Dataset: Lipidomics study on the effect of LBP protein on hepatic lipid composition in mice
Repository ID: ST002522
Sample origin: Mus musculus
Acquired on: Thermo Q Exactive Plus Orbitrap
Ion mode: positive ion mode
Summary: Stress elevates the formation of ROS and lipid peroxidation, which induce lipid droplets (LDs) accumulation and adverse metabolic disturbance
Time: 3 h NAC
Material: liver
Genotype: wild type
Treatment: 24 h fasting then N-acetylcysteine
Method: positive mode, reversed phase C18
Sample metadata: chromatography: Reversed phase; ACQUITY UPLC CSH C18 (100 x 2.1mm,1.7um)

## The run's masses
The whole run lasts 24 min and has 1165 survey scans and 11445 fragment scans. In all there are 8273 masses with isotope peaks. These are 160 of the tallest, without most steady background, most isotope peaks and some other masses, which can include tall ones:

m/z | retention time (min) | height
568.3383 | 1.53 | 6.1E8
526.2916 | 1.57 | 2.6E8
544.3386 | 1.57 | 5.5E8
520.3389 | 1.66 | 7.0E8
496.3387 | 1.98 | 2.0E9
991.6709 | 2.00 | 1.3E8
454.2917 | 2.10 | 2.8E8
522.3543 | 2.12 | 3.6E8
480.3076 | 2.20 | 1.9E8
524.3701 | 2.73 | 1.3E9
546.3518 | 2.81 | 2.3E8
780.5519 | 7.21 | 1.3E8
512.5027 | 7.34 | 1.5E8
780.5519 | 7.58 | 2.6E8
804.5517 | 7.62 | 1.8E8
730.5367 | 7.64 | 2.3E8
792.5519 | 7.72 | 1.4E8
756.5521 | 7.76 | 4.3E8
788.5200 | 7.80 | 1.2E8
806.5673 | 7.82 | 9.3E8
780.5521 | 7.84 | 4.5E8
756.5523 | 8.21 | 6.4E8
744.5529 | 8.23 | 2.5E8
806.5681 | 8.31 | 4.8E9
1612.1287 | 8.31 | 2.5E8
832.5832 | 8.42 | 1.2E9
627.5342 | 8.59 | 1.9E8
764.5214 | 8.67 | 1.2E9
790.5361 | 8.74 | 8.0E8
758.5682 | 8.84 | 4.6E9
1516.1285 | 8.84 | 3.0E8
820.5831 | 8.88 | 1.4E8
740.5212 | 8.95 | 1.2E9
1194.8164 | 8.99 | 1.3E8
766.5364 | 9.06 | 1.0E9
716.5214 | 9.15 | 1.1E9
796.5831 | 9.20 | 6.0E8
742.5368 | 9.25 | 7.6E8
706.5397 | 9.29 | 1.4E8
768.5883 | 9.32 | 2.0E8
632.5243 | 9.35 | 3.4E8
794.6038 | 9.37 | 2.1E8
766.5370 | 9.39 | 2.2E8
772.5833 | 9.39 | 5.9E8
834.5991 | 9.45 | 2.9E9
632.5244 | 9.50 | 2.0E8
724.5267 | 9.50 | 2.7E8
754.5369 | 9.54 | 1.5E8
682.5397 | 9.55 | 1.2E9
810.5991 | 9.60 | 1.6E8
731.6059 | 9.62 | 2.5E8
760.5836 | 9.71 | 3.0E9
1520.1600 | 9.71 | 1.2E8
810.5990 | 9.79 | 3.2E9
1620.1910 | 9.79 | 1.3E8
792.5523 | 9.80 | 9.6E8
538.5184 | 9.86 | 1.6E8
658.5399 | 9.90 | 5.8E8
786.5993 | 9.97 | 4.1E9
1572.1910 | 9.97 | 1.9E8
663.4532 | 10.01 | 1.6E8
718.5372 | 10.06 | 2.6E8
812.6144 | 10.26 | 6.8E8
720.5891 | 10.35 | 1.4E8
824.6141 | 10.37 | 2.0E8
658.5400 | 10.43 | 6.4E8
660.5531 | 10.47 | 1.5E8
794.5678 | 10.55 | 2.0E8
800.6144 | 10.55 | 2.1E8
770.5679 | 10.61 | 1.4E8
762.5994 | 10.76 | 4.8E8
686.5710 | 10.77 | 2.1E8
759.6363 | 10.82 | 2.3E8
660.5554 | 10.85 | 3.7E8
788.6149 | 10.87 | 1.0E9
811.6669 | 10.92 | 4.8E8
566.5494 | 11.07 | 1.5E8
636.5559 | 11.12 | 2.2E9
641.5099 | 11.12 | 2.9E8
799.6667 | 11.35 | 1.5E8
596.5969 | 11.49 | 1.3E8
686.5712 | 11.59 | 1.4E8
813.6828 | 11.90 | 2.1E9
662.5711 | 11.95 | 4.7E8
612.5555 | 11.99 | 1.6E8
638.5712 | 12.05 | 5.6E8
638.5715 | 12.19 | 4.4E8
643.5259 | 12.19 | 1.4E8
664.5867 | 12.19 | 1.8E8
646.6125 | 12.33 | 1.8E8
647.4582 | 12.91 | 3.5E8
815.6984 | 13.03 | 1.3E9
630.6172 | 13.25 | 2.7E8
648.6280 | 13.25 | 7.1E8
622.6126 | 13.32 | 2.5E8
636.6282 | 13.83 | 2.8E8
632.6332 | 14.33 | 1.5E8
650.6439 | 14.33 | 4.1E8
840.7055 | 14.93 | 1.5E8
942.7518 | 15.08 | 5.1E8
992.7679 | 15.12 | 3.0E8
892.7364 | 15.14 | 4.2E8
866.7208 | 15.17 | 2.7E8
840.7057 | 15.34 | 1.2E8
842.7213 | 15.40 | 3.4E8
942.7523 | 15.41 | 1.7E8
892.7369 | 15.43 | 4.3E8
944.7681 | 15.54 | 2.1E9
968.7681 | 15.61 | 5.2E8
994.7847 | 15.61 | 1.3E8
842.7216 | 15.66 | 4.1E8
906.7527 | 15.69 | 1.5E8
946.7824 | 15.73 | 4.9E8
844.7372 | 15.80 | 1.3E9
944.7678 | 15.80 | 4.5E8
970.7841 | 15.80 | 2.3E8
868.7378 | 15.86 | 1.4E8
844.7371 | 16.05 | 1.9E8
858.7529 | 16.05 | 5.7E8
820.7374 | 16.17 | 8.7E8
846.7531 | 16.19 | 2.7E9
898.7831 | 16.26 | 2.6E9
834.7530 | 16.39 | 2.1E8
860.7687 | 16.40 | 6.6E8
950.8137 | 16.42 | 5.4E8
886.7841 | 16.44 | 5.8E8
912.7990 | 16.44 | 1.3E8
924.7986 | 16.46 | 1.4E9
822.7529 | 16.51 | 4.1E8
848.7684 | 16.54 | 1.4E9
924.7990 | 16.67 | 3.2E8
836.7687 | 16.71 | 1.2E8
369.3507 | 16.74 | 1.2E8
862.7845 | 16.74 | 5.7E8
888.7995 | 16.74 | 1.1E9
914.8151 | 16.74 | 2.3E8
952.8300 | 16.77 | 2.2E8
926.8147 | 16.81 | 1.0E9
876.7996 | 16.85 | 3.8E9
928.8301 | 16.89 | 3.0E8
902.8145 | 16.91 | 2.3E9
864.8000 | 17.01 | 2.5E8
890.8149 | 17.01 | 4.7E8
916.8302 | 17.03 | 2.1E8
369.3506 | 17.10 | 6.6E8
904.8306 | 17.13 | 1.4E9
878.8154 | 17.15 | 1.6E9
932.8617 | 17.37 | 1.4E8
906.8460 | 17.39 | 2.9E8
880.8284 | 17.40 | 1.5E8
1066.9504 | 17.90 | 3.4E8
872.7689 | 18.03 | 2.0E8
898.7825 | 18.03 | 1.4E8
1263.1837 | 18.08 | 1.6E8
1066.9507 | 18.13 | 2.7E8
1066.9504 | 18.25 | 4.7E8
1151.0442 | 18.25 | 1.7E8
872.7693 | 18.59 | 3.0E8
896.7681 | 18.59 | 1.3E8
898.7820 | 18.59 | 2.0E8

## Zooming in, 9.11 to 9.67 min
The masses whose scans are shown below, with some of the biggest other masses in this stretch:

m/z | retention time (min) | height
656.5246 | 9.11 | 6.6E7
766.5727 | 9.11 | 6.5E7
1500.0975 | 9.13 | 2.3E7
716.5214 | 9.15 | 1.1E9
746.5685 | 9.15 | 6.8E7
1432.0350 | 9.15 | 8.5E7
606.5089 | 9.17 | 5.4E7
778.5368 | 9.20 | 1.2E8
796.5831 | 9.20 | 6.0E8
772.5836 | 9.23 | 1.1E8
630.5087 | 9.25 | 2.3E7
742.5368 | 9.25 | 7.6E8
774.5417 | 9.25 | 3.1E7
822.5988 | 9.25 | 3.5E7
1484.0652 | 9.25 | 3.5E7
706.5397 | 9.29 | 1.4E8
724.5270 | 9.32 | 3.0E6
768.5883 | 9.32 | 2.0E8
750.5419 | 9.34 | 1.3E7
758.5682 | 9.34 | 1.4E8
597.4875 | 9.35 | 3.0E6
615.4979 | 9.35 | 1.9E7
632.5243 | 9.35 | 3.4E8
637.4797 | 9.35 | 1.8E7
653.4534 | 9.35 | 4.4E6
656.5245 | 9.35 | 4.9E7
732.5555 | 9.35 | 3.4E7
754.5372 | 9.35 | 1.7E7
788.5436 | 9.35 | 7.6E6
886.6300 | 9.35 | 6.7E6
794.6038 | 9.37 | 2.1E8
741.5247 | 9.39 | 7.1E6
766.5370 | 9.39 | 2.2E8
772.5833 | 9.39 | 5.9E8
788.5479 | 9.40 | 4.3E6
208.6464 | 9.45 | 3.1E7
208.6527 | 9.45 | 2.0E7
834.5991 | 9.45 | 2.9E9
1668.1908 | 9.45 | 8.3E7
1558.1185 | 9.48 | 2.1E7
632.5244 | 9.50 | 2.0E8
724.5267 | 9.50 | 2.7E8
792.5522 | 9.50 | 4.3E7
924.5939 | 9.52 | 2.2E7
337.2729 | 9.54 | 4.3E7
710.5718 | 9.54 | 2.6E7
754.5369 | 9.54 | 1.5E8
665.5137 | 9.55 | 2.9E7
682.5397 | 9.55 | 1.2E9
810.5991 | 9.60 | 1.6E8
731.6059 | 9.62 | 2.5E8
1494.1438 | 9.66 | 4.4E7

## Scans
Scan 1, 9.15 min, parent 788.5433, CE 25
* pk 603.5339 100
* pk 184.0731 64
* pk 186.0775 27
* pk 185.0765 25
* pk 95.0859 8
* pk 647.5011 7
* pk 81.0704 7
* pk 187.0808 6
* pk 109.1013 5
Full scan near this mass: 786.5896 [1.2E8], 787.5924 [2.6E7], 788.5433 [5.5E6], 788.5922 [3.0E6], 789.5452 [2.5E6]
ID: Level 3: PS 36:2 | C42H78NO10P | [M+H]+.
Peak formulas, by exact mass:
- 81.0704: C6H9+
- 95.0859: C7H11+
- 109.1013: C8H13+
- 603.5339: C39H71O4+
- 647.5011: C36H72O7P+

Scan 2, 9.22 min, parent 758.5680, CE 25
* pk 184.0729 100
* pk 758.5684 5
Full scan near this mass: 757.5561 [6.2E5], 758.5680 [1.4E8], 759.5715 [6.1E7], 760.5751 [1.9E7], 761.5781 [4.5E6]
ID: Lipid PC 34:2 (C42H80NO8P, [M+H]+); chains and positions are not fixed. Estimated probability 0.99.
Peak formulas, by exact mass:
- 184.0729: C5H15NO4P+
- 758.5684: C42H81NO8P+ precursor

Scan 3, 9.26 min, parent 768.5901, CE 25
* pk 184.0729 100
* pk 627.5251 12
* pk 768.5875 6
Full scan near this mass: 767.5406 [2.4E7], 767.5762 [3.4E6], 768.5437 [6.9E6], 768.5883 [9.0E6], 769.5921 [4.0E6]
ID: Lipid: PC O-36:4 (C44H82NO7P, [M+H]+).
Peak formulas, by exact mass:
- 184.0729: C5H15NO4P+
- 768.5875: C44H83NO7P+ precursor

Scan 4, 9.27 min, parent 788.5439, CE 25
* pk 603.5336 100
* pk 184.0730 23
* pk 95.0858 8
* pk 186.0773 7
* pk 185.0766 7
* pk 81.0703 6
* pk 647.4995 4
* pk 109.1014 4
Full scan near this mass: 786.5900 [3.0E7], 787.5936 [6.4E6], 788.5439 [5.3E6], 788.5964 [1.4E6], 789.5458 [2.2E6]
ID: phosphatidylserine; PS 36:2; C42H78NO10P; [M+H]+.
Peak formulas, by exact mass:
- 81.0703: C6H9+
- 95.0858: C7H11+
- 109.1014: C8H13+
- 603.5336: C39H71O4+

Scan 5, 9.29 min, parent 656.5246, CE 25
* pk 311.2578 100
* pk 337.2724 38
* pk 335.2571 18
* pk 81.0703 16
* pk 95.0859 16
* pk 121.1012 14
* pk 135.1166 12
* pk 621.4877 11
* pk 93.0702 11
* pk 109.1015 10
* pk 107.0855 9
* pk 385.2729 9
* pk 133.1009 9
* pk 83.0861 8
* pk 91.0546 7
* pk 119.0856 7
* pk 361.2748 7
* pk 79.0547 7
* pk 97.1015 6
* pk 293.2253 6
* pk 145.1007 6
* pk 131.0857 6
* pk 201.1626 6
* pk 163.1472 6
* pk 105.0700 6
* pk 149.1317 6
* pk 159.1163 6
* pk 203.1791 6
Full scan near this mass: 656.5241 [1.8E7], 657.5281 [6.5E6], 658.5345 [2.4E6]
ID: DG 38:7, C41H66O5, [M+NH4]+; diacylglycerol by its class-specific fragments.
Peak formulas, by exact mass:
- 79.0547: C6H7+
- 81.0703: C6H9+
- 83.0861: C6H11+
- 91.0546: C7H7+
- 93.0702: C7H9+
- 95.0859: C7H11+
- 97.1015: C7H13+
- 105.0700: C8H9+
- 107.0855: C8H11+
- 109.1015: C8H13+
- 119.0856: C9H11+
- 121.1012: C9H13+
- 131.0857: C10H11+
- 133.1009: C10H13+
- 135.1166: C10H15+
- 145.1007: C11H13+
- 159.1163: C12H15+
- 203.1791: C15H23+
- 311.2578: C19H35O3+
- 361.2748: C23H37O3+
- 385.2729: C25H37O3+
- 621.4877: C41H65O4+ (H2O + NH3 lost)

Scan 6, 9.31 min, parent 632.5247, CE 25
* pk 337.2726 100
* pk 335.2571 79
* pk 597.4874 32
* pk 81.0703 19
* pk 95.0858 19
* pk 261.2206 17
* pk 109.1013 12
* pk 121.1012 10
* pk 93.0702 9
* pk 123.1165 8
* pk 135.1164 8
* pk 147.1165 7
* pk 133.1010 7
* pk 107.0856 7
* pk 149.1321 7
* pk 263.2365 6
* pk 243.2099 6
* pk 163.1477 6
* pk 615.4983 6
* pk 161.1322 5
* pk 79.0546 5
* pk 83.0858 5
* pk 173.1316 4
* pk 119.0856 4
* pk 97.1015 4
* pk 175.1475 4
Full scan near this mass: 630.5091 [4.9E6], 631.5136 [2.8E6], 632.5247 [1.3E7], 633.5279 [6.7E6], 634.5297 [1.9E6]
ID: Fragments are those of a diacylglycerol. Mass fits DG 18:2_18:3, C39H66O5, as [M+NH4]+.
Peak formulas, by exact mass:
- 79.0546: C6H7+
- 81.0703: C6H9+
- 83.0858: C6H11+
- 93.0702: C7H9+
- 95.0858: C7H11+
- 97.1015: C7H13+
- 107.0856: C8H11+
- 109.1013: C8H13+
- 119.0856: C9H11+
- 121.1012: C9H13+
- 123.1165: C9H15+
- 133.1010: C10H13+
- 135.1164: C10H15+
- 147.1165: C11H15+
- 149.1321: C11H17+
- 161.1322: C12H17+
- 163.1477: C12H19+
- 263.2365: C18H31O+
- 597.4874: C39H65O4+ (H2O + NH3 lost)
- 615.4983: C39H67O5+ (NH3 lost)

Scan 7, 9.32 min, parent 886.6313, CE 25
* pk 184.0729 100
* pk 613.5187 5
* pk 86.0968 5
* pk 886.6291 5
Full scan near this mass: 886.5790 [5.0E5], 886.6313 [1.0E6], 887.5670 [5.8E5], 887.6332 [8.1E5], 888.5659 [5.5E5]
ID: Level 3: PC 44:8 | C52H88NO8P | [M+H]+. Sum composition; the individual chains are not resolved.
Peak formulas, by exact mass:
- 86.0968: C5H12N+
- 184.0729: C5H15NO4P+
- 613.5187: C40H69O4+
- 886.6291: C52H89NO8P+ precursor

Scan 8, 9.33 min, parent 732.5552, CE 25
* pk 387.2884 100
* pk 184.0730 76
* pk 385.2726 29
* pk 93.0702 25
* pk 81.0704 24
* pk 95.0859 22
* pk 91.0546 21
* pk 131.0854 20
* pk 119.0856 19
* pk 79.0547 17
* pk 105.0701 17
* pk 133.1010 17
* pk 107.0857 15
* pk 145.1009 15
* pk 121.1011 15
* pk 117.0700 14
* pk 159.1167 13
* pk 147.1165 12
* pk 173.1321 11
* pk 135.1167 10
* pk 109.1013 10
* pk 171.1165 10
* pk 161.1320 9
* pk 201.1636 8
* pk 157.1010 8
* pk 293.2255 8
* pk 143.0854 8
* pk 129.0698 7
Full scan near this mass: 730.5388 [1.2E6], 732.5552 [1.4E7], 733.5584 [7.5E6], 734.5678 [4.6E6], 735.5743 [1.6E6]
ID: C47H70O5, [M+NH4]+: DG 22:5_22:6 or an isomer (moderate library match). Belongs to diacylglycerol.
Peak formulas, by exact mass:
- 105.0701: C8H9+
- 107.0857: C8H11+
- 109.1013: C8H13+
- 117.0700: C9H9+
- 119.0856: C9H11+
- 121.1011: C9H13+
- 129.0698: C10H9+
- 131.0854: C10H11+
- 133.1010: C10H13+
- 135.1167: C10H15+
- 143.0854: C11H11+
- 145.1009: C11H13+
- 147.1165: C11H15+
- 159.1167: C12H15+
- 171.1165: C13H15+
- 173.1321: C13H17+
- 201.1636: C15H21+
- 387.2884: C25H39O3+

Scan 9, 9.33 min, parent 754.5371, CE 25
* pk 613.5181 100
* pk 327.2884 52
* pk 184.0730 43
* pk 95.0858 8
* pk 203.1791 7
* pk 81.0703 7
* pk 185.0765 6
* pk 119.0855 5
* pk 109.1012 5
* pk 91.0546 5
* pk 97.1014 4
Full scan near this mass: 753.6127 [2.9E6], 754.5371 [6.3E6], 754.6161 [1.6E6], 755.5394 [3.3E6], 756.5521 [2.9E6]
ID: By mass alone: 119.0855 C9H11+, 109.1012 C8H13+, 95.0858 C7H11+, 81.0703 C6H9+.

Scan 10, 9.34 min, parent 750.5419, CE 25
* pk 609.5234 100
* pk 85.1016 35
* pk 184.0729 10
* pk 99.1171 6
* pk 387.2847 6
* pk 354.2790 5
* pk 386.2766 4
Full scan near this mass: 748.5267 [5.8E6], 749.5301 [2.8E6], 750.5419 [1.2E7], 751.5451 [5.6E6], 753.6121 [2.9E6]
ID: Ion formula C43H77NO7P+; adduct and structure open.

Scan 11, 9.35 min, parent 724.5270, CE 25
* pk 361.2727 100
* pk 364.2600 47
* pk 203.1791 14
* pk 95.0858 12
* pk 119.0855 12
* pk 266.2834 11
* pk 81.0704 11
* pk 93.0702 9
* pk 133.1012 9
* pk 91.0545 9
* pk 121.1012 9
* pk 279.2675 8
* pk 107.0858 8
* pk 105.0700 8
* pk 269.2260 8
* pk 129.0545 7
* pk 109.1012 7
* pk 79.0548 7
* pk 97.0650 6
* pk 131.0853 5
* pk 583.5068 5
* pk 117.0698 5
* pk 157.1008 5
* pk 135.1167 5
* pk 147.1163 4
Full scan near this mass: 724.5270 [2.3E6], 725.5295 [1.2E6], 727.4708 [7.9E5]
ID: Ion formula C41H75NO7P+; adduct and structure open.

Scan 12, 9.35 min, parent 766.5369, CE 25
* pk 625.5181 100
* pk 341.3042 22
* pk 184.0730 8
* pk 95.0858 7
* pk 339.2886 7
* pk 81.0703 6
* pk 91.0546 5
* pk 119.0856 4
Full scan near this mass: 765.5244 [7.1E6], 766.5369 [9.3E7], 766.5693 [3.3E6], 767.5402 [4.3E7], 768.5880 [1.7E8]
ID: Ion formula C43H77NO8P+; adduct and structure open.

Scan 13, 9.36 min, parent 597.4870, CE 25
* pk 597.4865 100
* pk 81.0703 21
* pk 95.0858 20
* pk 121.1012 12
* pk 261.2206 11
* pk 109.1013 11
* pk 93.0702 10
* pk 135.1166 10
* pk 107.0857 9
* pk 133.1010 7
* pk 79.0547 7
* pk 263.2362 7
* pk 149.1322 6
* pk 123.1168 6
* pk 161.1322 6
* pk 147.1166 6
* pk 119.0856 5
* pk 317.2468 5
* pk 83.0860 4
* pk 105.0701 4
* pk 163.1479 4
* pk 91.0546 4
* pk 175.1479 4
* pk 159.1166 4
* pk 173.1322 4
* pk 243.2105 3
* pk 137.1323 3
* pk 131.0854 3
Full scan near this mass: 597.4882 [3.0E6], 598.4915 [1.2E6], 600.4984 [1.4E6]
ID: Ion formula C39H65O4+; adduct and structure open. Estimated probability 1.00. Class: Glycerolipids.
Peak formulas, by exact mass:
- 79.0547: C6H7+
- 81.0703: C6H9+
- 83.0860: C6H11+
- 91.0546: C7H7+
- 93.0702: C7H9+
- 95.0858: C7H11+
- 105.0701: C8H9+
- 107.0857: C8H11+
- 109.1013: C8H13+
- 119.0856: C9H11+
- 121.1012: C9H13+
- 123.1168: C9H15+
- 131.0854: C10H11+
- 133.1010: C10H13+
- 135.1166: C10H15+
- 137.1323: C10H17+
- 147.1166: C11H15+
- 149.1322: C11H17+
- 159.1166: C12H15+
- 161.1322: C12H17+
- 163.1479: C12H19+
- 173.1322: C13H17+
- 175.1479: C13H19+
- 243.2105: C18H27+
- 261.2206: C18H29O+
- 317.2468: C21H33O2+
- 597.4865: C39H65O4+ precursor

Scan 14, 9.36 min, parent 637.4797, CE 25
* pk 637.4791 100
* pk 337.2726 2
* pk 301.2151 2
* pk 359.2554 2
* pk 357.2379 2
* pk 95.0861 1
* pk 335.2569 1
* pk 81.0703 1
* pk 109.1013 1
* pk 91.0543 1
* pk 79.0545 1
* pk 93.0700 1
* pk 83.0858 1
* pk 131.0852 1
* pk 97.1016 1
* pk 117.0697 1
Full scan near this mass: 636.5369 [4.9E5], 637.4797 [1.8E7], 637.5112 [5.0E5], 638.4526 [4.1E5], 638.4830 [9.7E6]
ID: Appears at about the same time as scan 6, and the two masses fit one molecule, C39H66O5, as [M+NH4]+ there and [M+Na]+ here. That would make the ion C39H66NaO5+.
Peak formulas, by exact mass:
- 79.0545: C6H7+
- 81.0703: C6H9+
- 83.0858: C6H11+
- 91.0543: C7H7+
- 93.0700: C7H9+
- 95.0861: C7H11+
- 97.1016: C7H13+
- 109.1013: C8H13+
- 117.0697: C9H9+
- 131.0852: C10H11+
- 301.2151: C18H30NaO2+
- 335.2569: C19H36NaO3+
- 337.2726: C19H38NaO3+
- 359.2554: C21H36NaO3+
- 637.4791: C39H66NaO5+ precursor

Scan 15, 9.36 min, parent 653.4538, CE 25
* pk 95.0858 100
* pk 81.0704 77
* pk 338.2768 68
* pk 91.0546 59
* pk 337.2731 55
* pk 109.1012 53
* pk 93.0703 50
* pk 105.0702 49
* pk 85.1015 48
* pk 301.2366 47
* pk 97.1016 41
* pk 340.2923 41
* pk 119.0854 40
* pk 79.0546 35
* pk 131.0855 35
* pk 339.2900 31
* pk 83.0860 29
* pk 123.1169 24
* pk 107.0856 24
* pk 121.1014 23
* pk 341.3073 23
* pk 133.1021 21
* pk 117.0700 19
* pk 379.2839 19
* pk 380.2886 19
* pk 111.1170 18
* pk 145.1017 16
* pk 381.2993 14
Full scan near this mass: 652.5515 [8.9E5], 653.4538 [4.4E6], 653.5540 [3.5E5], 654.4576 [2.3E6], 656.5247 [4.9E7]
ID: Appears at about the same time as scan 6, and the two masses fit one molecule, C39H66O5, as [M+NH4]+ there and [M+K]+ here. So this ion is probably C39H66KO5+.
Peak formulas, by exact mass:
- 79.0546: C6H7+
- 81.0704: C6H9+
- 83.0860: C6H11+
- 85.1015: C6H13+
- 91.0546: C7H7+
- 93.0703: C7H9+
- 95.0858: C7H11+
- 97.1016: C7H13+
- 105.0702: C8H9+
- 107.0856: C8H11+
- 109.1012: C8H13+
- 111.1170: C8H15+
- 117.0700: C9H9+
- 119.0854: C9H11+
- 121.1014: C9H13+
- 123.1169: C9H15+
- 131.0855: C10H11+
- 133.1021: C10H13+
- 145.1017: C11H13+
- 301.2366: C17H33O4+
- 337.2731: C21H37O3+
- 339.2900: C21H39O3+
- 341.3073: C21H41O3+
- 379.2839: C23H39O4+
- 381.2993: C23H41O4+

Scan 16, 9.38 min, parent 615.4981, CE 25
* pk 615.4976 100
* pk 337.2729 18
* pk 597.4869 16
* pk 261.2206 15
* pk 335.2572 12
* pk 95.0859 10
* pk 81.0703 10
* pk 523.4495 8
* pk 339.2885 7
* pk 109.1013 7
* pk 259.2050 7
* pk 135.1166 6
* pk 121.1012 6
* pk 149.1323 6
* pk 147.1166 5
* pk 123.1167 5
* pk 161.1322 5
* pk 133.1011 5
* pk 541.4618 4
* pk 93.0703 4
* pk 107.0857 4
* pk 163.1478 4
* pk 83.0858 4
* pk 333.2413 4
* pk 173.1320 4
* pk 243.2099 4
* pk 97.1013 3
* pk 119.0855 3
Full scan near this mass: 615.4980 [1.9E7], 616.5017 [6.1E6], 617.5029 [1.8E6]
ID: Appears at about the same time as scan 6, and the two masses fit one molecule, C39H66O5, as [M+NH4]+ there and [M+H]+ here. The ion is then C39H67O5+.
Peak formulas, by exact mass:
- 81.0703: C6H9+
- 83.0858: C6H11+
- 93.0703: C7H9+
- 95.0859: C7H11+
- 97.1013: C7H13+
- 107.0857: C8H11+
- 109.1013: C8H13+
- 119.0855: C9H11+
- 121.1012: C9H13+
- 123.1167: C9H15+
- 133.1011: C10H13+
- 135.1166: C10H15+
- 147.1166: C11H15+
- 149.1323: C11H17+
- 161.1322: C12H17+
- 163.1478: C12H19+
- 173.1320: C13H17+
- 259.2050: C18H27O+
- 335.2572: C21H35O3+
- 337.2729: C21H37O3+
- 541.4618: C36H61O3+ (C3H6O2 lost)
- 597.4869: C39H65O4+ (H2O lost)
- 615.4976: C39H67O5+ precursor

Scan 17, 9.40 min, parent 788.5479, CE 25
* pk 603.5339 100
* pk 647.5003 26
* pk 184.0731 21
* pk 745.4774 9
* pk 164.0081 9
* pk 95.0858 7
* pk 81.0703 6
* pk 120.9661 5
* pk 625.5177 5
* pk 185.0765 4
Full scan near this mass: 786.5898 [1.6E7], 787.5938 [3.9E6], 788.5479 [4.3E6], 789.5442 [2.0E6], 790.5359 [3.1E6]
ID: By mass alone: 95.0858 C7H11+, 81.0703 C6H9+.

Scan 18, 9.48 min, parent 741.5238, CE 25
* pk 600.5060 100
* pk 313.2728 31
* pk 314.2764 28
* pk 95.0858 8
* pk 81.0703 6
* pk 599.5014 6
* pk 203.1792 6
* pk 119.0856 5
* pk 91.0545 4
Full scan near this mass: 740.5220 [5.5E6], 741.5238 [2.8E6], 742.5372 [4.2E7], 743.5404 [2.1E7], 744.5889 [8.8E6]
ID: Ion formula C41H75NO8P+; adduct and structure open. Estimated probability 0.96. Class: Glycerophospholipids. The selected precursor is its M+1 isotope peak.

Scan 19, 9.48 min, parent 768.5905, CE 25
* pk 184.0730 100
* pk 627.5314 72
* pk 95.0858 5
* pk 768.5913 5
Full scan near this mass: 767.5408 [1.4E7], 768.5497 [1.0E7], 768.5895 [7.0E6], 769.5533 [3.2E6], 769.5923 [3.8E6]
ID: Ion formula probably C44H83NO7P+. Estimated probability 0.89. Class: Glycerophospholipids. The spectrum may be mixed.
Peak formulas, by exact mass:
- 95.0858: C7H11+
- 184.0730: C5H15NO4P+
- 768.5913: C44H83NO7P+ precursor

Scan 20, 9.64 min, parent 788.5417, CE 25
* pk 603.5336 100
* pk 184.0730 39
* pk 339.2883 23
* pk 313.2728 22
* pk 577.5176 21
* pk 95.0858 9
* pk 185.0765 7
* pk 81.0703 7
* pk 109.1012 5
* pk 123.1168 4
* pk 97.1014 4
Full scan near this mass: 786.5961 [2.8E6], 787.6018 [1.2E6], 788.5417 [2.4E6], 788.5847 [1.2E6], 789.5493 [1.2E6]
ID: phosphatidylserine; PS 36:2; C42H78NO10P; [M+H]+.
Peak formulas, by exact mass:
- 81.0703: C6H9+
- 95.0858: C7H11+
- 97.1014: C7H13+
- 109.1012: C8H13+
- 123.1168: C9H15+
- 577.5176: C37H69O4+
- 603.5336: C39H71O4+

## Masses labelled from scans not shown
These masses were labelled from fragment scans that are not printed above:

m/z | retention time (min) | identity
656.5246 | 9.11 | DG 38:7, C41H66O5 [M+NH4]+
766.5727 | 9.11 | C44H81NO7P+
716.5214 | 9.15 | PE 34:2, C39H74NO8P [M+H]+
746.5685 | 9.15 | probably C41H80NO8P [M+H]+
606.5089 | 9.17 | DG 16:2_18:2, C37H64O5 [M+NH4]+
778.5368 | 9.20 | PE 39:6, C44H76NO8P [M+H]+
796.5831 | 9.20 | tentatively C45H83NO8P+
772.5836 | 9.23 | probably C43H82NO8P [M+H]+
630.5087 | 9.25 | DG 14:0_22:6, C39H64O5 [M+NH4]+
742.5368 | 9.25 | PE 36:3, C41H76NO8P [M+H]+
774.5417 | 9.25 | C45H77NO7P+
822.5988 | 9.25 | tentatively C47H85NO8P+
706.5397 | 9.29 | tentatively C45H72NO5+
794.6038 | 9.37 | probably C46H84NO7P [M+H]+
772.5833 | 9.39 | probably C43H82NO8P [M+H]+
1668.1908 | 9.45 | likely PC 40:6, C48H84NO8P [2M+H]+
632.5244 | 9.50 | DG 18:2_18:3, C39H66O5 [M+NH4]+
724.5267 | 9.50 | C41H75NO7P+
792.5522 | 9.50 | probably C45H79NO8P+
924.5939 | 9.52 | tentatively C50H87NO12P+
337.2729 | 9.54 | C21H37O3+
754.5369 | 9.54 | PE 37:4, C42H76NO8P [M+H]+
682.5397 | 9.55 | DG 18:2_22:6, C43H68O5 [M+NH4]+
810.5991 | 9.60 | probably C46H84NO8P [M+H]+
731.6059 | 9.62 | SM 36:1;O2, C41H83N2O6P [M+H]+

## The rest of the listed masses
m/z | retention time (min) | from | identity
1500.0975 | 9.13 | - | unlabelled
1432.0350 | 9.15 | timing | probably [2M+H]+ of the molecule that gives 716.5214 (PE 34:2)
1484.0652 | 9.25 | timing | probably [2M+H]+ of the molecule that gives 742.5368 (PE 36:3)
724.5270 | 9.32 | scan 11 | probably C41H75NO7P+
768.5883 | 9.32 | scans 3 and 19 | PC O-36:4, C44H82NO7P [M+H]+
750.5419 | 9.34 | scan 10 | probably C43H77NO7P+
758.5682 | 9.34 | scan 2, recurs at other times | PC 34:2, C42H80NO8P [M+H]+ (perhaps background, or a peak's tail)
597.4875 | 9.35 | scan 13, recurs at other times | C39H65O4+ (perhaps background, or a peak's tail)
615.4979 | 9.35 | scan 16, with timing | probably [M+H]+ of the molecule that gives 632.5243 (DG 18:2_18:3)
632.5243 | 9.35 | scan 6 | DG 18:2_18:3, C39H66O5 [M+NH4]+
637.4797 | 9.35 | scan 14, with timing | probably [M+Na]+ of the molecule that gives 632.5243 (DG 18:2_18:3)
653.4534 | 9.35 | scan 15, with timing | probably [M+K]+ of the molecule that gives 632.5243 (DG 18:2_18:3)
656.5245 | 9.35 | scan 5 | DG 38:7, C41H66O5 [M+NH4]+
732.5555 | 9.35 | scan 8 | tentatively DG 22:5_22:6 or an isomer, C47H70O5 [M+NH4]+
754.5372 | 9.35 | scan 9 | unlabelled
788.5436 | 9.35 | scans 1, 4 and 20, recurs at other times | PS 36:2, C42H78NO10P [M+H]+ (perhaps background, or a peak's tail)
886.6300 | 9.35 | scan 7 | PC 44:8, C52H88NO8P [M+H]+
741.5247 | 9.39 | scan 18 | perhaps an isotope peak of C41H75NO8P+
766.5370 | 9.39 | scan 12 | probably C43H77NO8P+
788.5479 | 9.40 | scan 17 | unlabelled
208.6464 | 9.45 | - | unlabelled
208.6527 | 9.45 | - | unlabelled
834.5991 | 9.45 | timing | probably [M+H]+ of the molecule that gives 1668.1908 (likely PC 40:6)
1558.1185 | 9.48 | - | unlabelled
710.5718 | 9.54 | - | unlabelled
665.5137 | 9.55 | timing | probably [M+H]+ of the molecule that gives 682.5397 (DG 18:2_22:6)
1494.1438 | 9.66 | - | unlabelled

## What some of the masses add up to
- At 9.15 min, 2 masses probably come from one molecule, PE 34:2 (C39H74NO8P): 716.5214 [M+H]+ and 1432.0350 [2M+H]+.
- At 9.25 min, 2 masses probably come from one molecule, PE 36:3 (C41H76NO8P): 742.5368 [M+H]+ and 1484.0652 [2M+H]+.
- At 9.35 min, 4 masses probably come from one molecule, DG 18:2_18:3 (C39H66O5): 632.5243 [M+NH4]+, 615.4979 [M+H]+, 637.4797 [M+Na]+ and 653.4534 [M+K]+.
- At 9.45 min, 2 masses probably come from one molecule, likely PC 40:6 (C48H84NO8P): 1668.1908 [2M+H]+ and 834.5991 [M+H]+.
- At 9.55 min, 2 masses probably come from one molecule, DG 18:2_22:6 (C43H68O5): 682.5397 [M+NH4]+ and 665.5137 [M+H]+.